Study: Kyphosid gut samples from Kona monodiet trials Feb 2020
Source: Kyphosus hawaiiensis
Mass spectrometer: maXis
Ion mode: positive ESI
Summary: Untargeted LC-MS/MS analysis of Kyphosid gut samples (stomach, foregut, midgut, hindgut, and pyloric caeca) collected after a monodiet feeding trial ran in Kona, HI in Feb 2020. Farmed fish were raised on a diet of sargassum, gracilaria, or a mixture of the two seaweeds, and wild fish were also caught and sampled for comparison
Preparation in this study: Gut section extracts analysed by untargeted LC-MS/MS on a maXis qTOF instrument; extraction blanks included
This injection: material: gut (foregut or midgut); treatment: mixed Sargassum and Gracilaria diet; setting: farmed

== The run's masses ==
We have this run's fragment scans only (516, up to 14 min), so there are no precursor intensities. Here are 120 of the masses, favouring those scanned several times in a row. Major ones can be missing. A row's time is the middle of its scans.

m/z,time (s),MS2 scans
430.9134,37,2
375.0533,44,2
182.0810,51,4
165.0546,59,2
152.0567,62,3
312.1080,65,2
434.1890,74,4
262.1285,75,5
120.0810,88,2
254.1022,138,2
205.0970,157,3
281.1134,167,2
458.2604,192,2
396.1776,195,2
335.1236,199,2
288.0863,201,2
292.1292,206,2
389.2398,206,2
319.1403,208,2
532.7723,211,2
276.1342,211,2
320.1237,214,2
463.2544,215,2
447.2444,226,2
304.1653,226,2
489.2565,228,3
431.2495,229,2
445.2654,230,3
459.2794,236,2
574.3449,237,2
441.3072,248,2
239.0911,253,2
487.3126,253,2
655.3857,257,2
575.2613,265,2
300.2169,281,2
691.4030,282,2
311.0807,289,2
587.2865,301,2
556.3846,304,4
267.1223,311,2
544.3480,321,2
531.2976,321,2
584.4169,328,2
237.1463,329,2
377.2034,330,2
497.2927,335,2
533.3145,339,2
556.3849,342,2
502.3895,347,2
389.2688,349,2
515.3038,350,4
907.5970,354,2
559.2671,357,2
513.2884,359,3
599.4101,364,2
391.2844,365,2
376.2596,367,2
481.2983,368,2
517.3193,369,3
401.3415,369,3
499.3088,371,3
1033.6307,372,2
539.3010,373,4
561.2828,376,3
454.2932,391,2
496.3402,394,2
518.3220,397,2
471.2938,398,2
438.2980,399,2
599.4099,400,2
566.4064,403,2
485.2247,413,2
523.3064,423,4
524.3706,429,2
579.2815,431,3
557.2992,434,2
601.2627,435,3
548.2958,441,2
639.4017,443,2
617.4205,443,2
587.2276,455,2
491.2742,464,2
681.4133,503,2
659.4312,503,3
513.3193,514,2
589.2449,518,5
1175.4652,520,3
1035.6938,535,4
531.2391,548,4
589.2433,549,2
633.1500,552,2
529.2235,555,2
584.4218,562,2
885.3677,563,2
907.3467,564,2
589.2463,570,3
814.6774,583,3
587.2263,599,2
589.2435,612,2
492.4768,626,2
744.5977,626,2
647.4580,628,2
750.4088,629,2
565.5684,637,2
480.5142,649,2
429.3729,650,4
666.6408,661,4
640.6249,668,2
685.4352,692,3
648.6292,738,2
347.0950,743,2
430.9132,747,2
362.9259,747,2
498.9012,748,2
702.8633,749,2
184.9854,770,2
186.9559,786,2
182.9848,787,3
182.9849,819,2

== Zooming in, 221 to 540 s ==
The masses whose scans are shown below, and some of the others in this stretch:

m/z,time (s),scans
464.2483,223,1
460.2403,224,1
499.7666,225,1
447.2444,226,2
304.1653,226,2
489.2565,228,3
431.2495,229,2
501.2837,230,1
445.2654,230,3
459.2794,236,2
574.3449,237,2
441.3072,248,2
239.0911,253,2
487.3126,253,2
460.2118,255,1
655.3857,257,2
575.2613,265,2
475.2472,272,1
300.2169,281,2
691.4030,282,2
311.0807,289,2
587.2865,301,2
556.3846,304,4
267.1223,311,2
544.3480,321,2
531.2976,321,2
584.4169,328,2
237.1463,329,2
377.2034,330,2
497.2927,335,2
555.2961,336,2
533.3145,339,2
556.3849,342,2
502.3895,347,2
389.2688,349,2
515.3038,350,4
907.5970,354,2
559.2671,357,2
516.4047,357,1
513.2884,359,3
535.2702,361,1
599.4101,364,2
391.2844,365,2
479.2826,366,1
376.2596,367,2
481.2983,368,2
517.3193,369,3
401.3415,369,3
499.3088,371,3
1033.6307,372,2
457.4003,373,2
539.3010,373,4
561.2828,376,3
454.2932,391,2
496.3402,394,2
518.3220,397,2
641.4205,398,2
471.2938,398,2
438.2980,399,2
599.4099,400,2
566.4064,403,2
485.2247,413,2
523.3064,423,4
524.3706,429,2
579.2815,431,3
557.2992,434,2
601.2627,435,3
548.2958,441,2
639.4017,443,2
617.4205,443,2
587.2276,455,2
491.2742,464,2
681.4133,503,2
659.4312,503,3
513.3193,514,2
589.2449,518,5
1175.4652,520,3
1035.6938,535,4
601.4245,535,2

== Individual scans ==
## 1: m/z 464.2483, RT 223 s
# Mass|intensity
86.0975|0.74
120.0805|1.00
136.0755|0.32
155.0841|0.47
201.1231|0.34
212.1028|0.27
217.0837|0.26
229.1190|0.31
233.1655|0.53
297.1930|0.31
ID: Best ion formula, uncertain: C20H35N5NaO6+. This ion alone may not settle the call. Estimated probability 0.51.
Fragment ions: 120.0805 = C8H10N+ | 136.0755 = C8H10NO+ | 201.1231 = C9H17N2O3+ | 212.1028 = C9H14N3O3+ | 217.0837 = C11H14NaO3+ | 233.1655 = C14H21N2O+

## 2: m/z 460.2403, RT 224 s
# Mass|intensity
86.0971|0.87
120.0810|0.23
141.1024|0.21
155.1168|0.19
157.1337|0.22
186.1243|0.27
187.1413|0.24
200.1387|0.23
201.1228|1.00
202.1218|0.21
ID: Best ion formula, uncertain: C19H34N5O8+. The call may need more than this one scan. Estimated probability 0.59.
Fragment ions: 86.0971 = C5H12N+ | 120.0810 = C8H10N+ | 141.1024 = C7H13N2O+ | 157.1337 = C8H17N2O+ | 186.1243 = C8H16N3O2+ | 200.1387 = C9H18N3O2+ | 201.1228 = C9H17N2O3+ | 202.1218 = C13H16NO+

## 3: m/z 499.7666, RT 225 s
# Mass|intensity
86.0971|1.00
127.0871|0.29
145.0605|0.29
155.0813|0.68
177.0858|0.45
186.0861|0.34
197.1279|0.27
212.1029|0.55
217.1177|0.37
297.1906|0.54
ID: Fragments with one fitting formula: 155.0813 C7H11N2O2+, 145.0605 C5H9N2O3+, 127.0871 C6H11N2O+.

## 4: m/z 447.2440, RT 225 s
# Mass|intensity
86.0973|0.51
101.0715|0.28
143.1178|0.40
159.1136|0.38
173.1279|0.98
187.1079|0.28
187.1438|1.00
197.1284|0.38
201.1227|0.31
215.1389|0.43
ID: Best ion formula, uncertain: C19H35N4O8+. Estimated probability 0.69.
Fragment ions: 86.0973 = C5H12N+ | 101.0715 = C4H9N2O+ | 143.1178 = C7H15N2O+ | 159.1136 = C7H15N2O2+ | 173.1279 = C8H17N2O2+ | 187.1079 = C8H15N2O3+ | 187.1438 = C9H19N2O2+ | 197.1284 = C10H17N2O2+ | 201.1227 = C9H17N2O3+ | 215.1389 = C10H19N2O3+

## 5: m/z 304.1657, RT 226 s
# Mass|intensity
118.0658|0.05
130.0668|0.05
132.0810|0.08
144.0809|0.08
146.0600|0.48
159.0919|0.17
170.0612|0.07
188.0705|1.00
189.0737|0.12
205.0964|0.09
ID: [M+H]+ of C16H21N3O3; a weak lead is Val-trp, CC(C)C(N)C(=O)NC(Cc1c[nH]c2ccccc12)C(=O)O or something close to it. Estimated probability 0.63. Class: Carboxylic acids and derivatives.
Fragment ions: 118.0658 = C8H8N+ (loss of C8H14N2O3) | 132.0810 = C9H10N+ (loss of C7H12N2O3) | 144.0809 = C10H10N+ (loss of C6H12N2O3) | 146.0600 = C9H8NO+ (loss of C7H14N2O2) | 159.0919 = C10H11N2+ (loss of C6H11NO3) | 188.0705 = C11H10NO2+ (loss of C5H12N2O) | 205.0964 = C11H13N2O2+ (loss of C5H9NO)

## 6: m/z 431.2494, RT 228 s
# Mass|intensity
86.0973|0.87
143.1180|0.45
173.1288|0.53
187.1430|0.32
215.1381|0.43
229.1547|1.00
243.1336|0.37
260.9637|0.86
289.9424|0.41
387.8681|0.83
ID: Fragments with one fitting formula: 173.1288 C8H17N2O2+, 143.1180 C7H15N2O+.

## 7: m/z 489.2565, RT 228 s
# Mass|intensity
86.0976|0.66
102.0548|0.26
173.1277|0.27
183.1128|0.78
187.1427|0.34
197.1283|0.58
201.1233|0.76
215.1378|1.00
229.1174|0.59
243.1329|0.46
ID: Ion C21H37N4O9+, likely [M+H]+ of C21H36N4O9; structure open. Estimated probability 0.88. Class: Polypeptides. This scan alone may not settle the call.
Fragment ions: 102.0548 = C4H8NO2+ | 173.1277 = C8H17N2O2+ | 183.1128 = C9H15N2O2+ | 197.1283 = C10H17N2O2+ | 201.1233 = C9H17N2O3+ | 229.1174 = C10H17N2O4+

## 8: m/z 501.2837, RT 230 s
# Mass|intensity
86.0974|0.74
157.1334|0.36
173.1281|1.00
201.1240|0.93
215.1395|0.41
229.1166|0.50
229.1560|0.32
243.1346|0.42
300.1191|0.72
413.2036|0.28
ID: Fragments with one fitting formula: 173.1281 C8H17N2O2+, 157.1334 C8H17N2O+.

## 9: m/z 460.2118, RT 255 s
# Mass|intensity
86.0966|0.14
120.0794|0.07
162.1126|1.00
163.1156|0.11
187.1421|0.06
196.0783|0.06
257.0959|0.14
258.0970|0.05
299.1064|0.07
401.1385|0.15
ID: Precursor loses C3H9N to 401.1385. Fragments with one fitting formula: 162.1126 C7H16NO3+, 86.0966 C5H12N+.

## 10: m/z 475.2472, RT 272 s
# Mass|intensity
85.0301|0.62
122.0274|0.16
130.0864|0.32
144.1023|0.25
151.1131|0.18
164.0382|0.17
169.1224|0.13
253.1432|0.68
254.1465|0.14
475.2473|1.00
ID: Ion C22H39N2O7S+, likely [M+H]+ of C22H38N2O7S; structure open. Estimated probability 0.80.
Candidates for C22H38N2O7S [M+H]+, with the chance of each: CCCCCC=CC(CC(=O)OC(CC(=O)[O-])C[N+](C)(C)C)SCC(NC(C)=O)C(=O)O (in silico) (0.17) | none of these (0.83)
Fragment ions: 122.0274 = C3H8NO2S+ | 130.0864 = C6H12NO2+ | 144.1023 = C7H14NO2+ | 164.0382 = C5H10NO3S+ | 169.1224 = C10H17O2+ | 253.1432 = C14H21O4+ | 475.2473 = C22H39N2O7S+ (precursor)

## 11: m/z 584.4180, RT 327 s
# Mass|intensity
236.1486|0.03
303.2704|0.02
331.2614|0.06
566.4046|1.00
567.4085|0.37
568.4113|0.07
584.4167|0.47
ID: Ion C32H58NO8+, likely [M+H]+ of C32H57NO8; structure open. Estimated probability 0.74.
Fragment ions: 566.4046 = C32H56NO7+ (loss of H2O) | 584.4167 = C32H58NO8+ (precursor)

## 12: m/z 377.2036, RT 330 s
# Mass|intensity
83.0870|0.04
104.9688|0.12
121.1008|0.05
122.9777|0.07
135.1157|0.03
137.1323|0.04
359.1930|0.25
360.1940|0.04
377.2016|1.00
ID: Precursor loses H2O to 359.1930. Fragments with one fitting formula: 137.1323 C10H17+, 121.1008 C9H13+.

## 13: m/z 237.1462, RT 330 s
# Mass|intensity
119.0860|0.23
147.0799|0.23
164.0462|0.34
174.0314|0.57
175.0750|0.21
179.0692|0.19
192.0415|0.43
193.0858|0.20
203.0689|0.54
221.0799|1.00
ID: Fragments with one fitting formula: 147.0799 C10H11O+.

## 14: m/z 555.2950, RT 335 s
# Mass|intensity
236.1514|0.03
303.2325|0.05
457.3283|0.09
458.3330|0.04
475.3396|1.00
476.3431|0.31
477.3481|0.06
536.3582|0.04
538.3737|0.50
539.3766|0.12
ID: [M+Na]+ of C27H48O8S; a weak lead is 5b-Cyprinol sulfate, CC(CCCC(CO)COS(=O)(=O)O)C1CCC2C3C(O)CC4CC(O)CCC4(C)C3CC(O)C12C or something close to it. Estimated probability 0.51. Class: Steroids and steroid derivatives.
Fragment ions: 303.2325 = C20H31O2+ | 457.3283 = C27H46NaO4+ (loss of H2O4S) | 475.3396 = C27H48NaO5+ (loss of SO3)

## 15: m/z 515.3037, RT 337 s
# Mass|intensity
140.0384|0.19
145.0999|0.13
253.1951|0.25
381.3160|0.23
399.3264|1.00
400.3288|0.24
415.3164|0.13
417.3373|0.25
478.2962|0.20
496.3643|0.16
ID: Ion formula C27H47O7S+; adduct and structure open. This scan alone may not settle the call.

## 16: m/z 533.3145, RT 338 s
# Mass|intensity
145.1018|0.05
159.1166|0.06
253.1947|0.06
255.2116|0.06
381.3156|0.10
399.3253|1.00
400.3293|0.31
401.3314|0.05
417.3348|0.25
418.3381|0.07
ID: Elutes with scan 14, and together they fit one molecule, C27H48O8S, as [M+Na]+ there and [M+H]+ here. The ion is then C27H49O8S+.

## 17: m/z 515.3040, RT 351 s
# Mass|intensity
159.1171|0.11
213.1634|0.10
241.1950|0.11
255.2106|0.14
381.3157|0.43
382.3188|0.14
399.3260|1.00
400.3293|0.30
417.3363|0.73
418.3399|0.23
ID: Ion formula C27H47O7S+; adduct and structure open.

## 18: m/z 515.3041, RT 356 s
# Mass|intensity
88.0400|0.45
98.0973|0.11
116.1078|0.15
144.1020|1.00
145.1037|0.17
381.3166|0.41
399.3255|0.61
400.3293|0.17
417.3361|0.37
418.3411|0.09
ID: Ion formula C27H47O7S+; adduct and structure open. Some main peaks are unassigned, so the spectrum may be mixed.

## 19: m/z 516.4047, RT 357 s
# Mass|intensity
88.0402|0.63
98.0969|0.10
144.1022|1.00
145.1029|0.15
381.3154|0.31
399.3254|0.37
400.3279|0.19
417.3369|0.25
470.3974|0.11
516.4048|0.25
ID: Best ion formula, uncertain: C32H54NO4+. Estimated probability 0.89.
Candidates, with the chance of each: COC(=O)CCC(C)C1CCC2C3CCC4CC(OC(=O)C[N+]5(C)CCCC5)CCC4(C)C3CCC12C as [M]+ (0.45) | CC1CCC2(OC1)OC1CC3C4CCC5CC(OC(=O)C(N)C(C)C)CCC5(C)C4CCC3(C)C1C2C as [M+H]+ (0.04) | CC(=O)OCC(NC1CCC2(C)C(=CCC3C2CCC2(C)C(C(C)CCCC(C)C)CCC32)C1)C(=O)O as [M+H]+ (0.04) | none of these (0.47)
Fragment ions: 88.0402 = C3H6NO2+ | 98.0969 = C6H12N+ | 144.1022 = C7H14NO2+ | 381.3154 = C27H41O+ (loss of C5H13NO3) | 399.3254 = C27H43O2+ (loss of C5H11NO2) | 417.3369 = C27H45O3+ (loss of C5H9NO) | 516.4048 = C32H54NO4+ (precursor)

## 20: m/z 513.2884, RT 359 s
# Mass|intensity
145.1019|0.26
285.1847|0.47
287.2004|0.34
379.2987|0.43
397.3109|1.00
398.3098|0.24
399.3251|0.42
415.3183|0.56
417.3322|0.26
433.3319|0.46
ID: Ion formula C27H45O7S+; adduct and structure open.

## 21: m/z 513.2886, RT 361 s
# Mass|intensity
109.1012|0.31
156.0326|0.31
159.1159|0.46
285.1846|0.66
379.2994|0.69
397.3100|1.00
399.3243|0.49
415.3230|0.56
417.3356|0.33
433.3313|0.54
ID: Ion formula C27H45O7S+; adduct and structure open.

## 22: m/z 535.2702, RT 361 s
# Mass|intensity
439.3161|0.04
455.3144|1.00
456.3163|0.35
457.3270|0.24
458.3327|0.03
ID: Best ion formula, uncertain: C27H44NaO7S+. Estimated probability 0.73.
Fragment ions: 455.3144 = C27H44NaO4+ (loss of SO3)

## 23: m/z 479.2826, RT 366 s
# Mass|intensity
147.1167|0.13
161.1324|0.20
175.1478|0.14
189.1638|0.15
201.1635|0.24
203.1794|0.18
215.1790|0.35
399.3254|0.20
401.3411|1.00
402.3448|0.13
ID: Best ion formula, uncertain: C27H43O5S+. This ion alone may not settle the call. Estimated probability 0.89.
Fragment ions: 147.1167 = C11H15+ | 161.1324 = C12H17+ | 175.1478 = C13H19+ | 189.1638 = C14H21+ | 201.1635 = C15H21+ | 203.1794 = C15H23+ | 215.1790 = C16H23+ | 399.3254 = C27H43O2+ (loss of SO3)

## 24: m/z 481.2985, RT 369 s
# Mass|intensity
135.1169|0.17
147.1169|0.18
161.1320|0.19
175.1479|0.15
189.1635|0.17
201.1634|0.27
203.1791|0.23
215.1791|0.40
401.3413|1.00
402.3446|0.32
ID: Ion C27H45O5S+, likely [M+H-2H2O]+ of C27H48O7S; structure open. Estimated probability 0.82. Class: Steroids and steroid derivatives.
Fragment ions: 135.1169 = C10H15+ | 147.1169 = C11H15+ | 161.1320 = C12H17+ | 175.1479 = C13H19+ | 189.1635 = C14H21+ | 201.1634 = C15H21+ | 203.1791 = C15H23+ | 215.1791 = C16H23+ | 401.3413 = C27H45O2+ (loss of SO3)

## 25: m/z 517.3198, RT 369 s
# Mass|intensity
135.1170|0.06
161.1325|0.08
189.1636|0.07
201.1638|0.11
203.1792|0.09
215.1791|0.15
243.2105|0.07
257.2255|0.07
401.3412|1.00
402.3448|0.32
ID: Elutes with scan 24, and the two masses fit one molecule, C27H48O7S, as [M+H-2H2O]+ there and [M+H]+ here. That would make the ion C27H49O7S+.

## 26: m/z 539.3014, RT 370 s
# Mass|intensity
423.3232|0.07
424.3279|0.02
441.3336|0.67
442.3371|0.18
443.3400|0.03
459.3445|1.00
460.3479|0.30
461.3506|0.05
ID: Ion C27H48NaO7S+, likely [M+Na]+ of C27H48O7S; structure open. Estimated probability 0.87. Class: Steroids and steroid derivatives.
Fragment ions: 441.3336 = C27H46NaO3+ (loss of H2O4S) | 459.3445 = C27H48NaO4+ (loss of SO3)

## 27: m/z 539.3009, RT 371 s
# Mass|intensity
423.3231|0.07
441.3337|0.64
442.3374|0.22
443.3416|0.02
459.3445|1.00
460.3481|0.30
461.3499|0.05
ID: Ion C27H48NaO7S+, likely [M+Na]+ of C27H48O7S; structure open. Estimated probability 0.87. Class: Steroids and steroid derivatives.
Fragment ions: 441.3337 = C27H46NaO3+ (loss of H2O4S) | 459.3445 = C27H48NaO4+ (loss of SO3)

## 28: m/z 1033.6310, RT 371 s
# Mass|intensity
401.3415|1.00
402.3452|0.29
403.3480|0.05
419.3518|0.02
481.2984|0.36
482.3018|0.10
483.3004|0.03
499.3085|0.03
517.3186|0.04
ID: Appears at about the same time as scan 24, and the two masses fit one molecule, C27H48O7S, as [M+H-2H2O]+ there and [2M+H]+ here. That would make the ion C54H97O14S2+.
Fragment ions: 401.3415 = C27H45O2+ | 481.2984 = C27H45O5S+

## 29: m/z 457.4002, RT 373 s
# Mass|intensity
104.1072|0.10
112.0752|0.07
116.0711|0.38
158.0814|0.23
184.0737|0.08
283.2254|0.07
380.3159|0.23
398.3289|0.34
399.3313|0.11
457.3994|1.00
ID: Fragments with one fitting formula: 158.0814 C7H12NO3+, 116.0711 C5H10NO2+, 104.1072 C5H14NO+.

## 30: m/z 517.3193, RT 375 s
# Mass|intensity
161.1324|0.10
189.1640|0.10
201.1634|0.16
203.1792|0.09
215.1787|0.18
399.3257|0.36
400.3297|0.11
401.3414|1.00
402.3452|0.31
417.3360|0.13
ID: Elutes with scan 24, and together they fit one molecule, C27H48O7S, as [M+H-2H2O]+ there and [M+H]+ here. That would make the ion C27H49O7S+.

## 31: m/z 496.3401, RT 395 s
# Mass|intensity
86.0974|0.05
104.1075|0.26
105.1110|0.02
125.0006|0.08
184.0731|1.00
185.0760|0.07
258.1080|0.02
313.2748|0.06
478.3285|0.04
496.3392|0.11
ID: [M+H]+ of LPC 16:0, C24H50NO7P (rule-based lipid annotation).
Fragment ions: 86.0974 = C5H12N+ | 104.1075 = C5H14NO+ | 125.0006 = C2H6O4P+ | 184.0731 = C5H15NO4P+ | 496.3392 = C24H51NO7P+ (precursor)

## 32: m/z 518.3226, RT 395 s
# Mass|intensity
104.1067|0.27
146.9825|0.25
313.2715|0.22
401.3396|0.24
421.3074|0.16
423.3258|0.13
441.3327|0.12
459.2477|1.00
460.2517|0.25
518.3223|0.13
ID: Elutes with scan 31, and together they fit one molecule, C24H50NO7P, as [M+H]+ there and [M+Na]+ here. Tentatively the lipid LPC 16:0 (C24H50NO7P, [M+Na]+). Estimated probability 0.57.
Fragment ions: 104.1067 = C5H14NO+ | 146.9825 = C2H5NaO4P+ | 421.3074 = C22H46O5P+ (loss of C2H4NNaO2) | 441.3327 = C22H50O6P+ (loss of C2NNaO) | 459.2477 = C21H41NaO7P+ (loss of C3H9N) | 518.3223 = C24H50NNaO7P+ (precursor)

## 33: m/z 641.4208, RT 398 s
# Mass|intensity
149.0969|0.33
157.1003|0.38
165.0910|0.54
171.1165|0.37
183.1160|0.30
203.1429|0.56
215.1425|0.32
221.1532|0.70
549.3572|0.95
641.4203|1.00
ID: Ion formula C42H57O5+; adduct and structure open. Estimated probability 0.95.
Candidates for C42H58O6 [M+H-H2O]+, with the chance of each: Fucoxanthin, CC(=O)OC1CC(C)(C)C(=C=CC(C)=CC=CC(C)=CC=CC=C(C)C=CC=C(C)C(=O)CC23OC2(C)CC(O)CC3(C)C)C(C)(O)C1 (0.23) | none of these (0.77)
Fragment ions: 149.0969 = C10H13O+ | 157.1003 = C12H13+ | 165.0910 = C10H13O2+ | 171.1165 = C13H15+ | 183.1160 = C14H15+ | 203.1429 = C14H19O+ | 215.1425 = C15H19O+ | 221.1532 = C14H21O2+ | 549.3572 = C35H49O5+ (loss of C7H8) | 641.4203 = C42H57O5+ (precursor)

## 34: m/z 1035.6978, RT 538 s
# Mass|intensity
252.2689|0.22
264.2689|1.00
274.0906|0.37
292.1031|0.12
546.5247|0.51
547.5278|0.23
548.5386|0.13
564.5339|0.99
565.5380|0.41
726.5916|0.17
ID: Ion C53H99N2O17+, likely [M+H]+ of C53H98N2O17; structure open. Some main peaks are unassigned, so the spectrum may be mixed.

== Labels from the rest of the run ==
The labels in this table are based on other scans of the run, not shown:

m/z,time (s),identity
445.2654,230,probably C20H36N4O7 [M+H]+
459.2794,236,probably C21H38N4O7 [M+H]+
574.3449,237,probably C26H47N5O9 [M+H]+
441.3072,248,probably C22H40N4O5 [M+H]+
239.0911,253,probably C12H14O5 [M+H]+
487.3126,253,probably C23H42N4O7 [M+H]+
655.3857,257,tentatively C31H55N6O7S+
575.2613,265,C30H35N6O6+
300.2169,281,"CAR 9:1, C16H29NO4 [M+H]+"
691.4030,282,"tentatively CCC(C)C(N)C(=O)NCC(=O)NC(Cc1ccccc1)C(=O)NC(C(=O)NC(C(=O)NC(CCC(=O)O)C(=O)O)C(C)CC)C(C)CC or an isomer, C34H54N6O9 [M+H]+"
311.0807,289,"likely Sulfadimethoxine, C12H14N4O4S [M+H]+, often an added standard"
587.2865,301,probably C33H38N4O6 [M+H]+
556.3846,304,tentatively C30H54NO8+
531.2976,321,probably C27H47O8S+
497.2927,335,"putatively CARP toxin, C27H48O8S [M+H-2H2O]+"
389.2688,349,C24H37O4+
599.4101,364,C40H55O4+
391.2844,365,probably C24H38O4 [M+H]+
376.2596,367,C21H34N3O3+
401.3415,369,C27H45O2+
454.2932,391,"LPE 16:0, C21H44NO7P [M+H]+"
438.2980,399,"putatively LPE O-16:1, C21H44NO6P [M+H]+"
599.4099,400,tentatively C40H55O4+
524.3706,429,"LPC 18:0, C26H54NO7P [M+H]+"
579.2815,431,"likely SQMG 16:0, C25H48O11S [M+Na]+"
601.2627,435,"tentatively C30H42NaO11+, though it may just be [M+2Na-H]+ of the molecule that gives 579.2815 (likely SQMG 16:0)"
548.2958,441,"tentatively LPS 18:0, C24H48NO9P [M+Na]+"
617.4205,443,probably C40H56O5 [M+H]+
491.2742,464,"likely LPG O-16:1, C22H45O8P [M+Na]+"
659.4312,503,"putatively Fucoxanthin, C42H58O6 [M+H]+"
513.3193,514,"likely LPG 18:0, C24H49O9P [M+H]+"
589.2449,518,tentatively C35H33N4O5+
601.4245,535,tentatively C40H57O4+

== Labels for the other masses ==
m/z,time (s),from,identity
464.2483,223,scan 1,tentatively C20H35N5NaO6+
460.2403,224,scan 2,tentatively C19H34N5O8+
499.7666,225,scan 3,no label
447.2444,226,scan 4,tentatively C19H35N4O8+
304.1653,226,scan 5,"tentatively Val-trp or an isomer, C16H21N3O3 [M+H]+"
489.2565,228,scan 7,probably C21H36N4O9 [M+H]+
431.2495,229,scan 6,no label
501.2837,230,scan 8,no label
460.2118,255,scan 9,no label
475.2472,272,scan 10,probably C22H38N2O7S [M+H]+
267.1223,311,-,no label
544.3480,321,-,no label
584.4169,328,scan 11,probably C32H57NO8 [M+H]+
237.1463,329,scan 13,no label
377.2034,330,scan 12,no label
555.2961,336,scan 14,"tentatively 5b-Cyprinol sulfate or an isomer, C27H48O8S [M+Na]+"
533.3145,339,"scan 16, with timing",probably [M+H]+ of the molecule that gives 497.2927 (putatively CARP toxin)
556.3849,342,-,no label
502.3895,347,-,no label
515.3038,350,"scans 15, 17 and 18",probably C27H47O7S+
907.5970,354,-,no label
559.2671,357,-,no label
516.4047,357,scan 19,tentatively C32H54NO4+
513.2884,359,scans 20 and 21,probably C27H45O7S+
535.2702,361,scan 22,tentatively C27H44NaO7S+
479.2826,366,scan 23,tentatively C27H43O5S+
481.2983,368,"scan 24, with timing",probably [M+H-2H2O]+ of the molecule that gives 517.3193 (C27H48O7S)
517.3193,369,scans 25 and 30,probably C27H48O7S [M+H]+
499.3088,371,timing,probably [M+H-H2O]+ of the molecule that gives 517.3193 (C27H48O7S)
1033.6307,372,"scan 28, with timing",probably [2M+H]+ of the molecule that gives 517.3193 (C27H48O7S)
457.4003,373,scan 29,no label
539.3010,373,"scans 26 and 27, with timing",probably [M+Na]+ of the molecule that gives 517.3193 (C27H48O7S)
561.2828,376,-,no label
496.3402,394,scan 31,"LPC 16:0, C24H50NO7P [M+H]+"
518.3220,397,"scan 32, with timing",probably [M+Na]+ of the molecule that gives 496.3402 (LPC 16:0)
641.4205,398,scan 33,C42H57O5+
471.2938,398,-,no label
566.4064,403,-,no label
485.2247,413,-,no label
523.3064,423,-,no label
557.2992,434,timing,probably [M+H]+ of the molecule that gives 579.2815 (likely SQMG 16:0)
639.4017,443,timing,probably [M+Na]+ of the molecule that gives 617.4205 (C40H56O5)
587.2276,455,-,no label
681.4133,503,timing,probably [M+Na]+ of the molecule that gives 659.4312 (putatively Fucoxanthin)
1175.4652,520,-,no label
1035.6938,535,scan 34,probably C53H98N2O17 [M+H]+ (the spectrum may be mixed)

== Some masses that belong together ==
- At 335 s, 2 masses probably come from one molecule, putatively CARP toxin (C27H48O8S): 497.2927 [M+H-2H2O]+ and 533.3145 [M+H]+.
- At 369 s, 5 masses probably come from one molecule, C27H48O7S: 517.3193 [M+H]+, 539.3010 [M+Na]+, 499.3088 [M+H-H2O]+, 481.2983 [M+H-2H2O]+ and 1033.6307 [2M+H]+.
- At 394 s, 2 masses probably come from one molecule, LPC 16:0 (C24H50NO7P): 496.3402 [M+H]+ and 518.3220 [M+Na]+.
- At 431 s, 2 masses probably come from one molecule, likely SQMG 16:0 (C25H48O11S): 579.2815 [M+Na]+ and 557.2992 [M+H]+.
- At 443 s, 2 masses probably come from one molecule, C40H56O5: 617.4205 [M+H]+ and 639.4017 [M+Na]+.
- At 503 s, 2 masses probably come from one molecule, putatively Fucoxanthin (C42H58O6): 659.4312 [M+H]+ and 681.4133 [M+Na]+.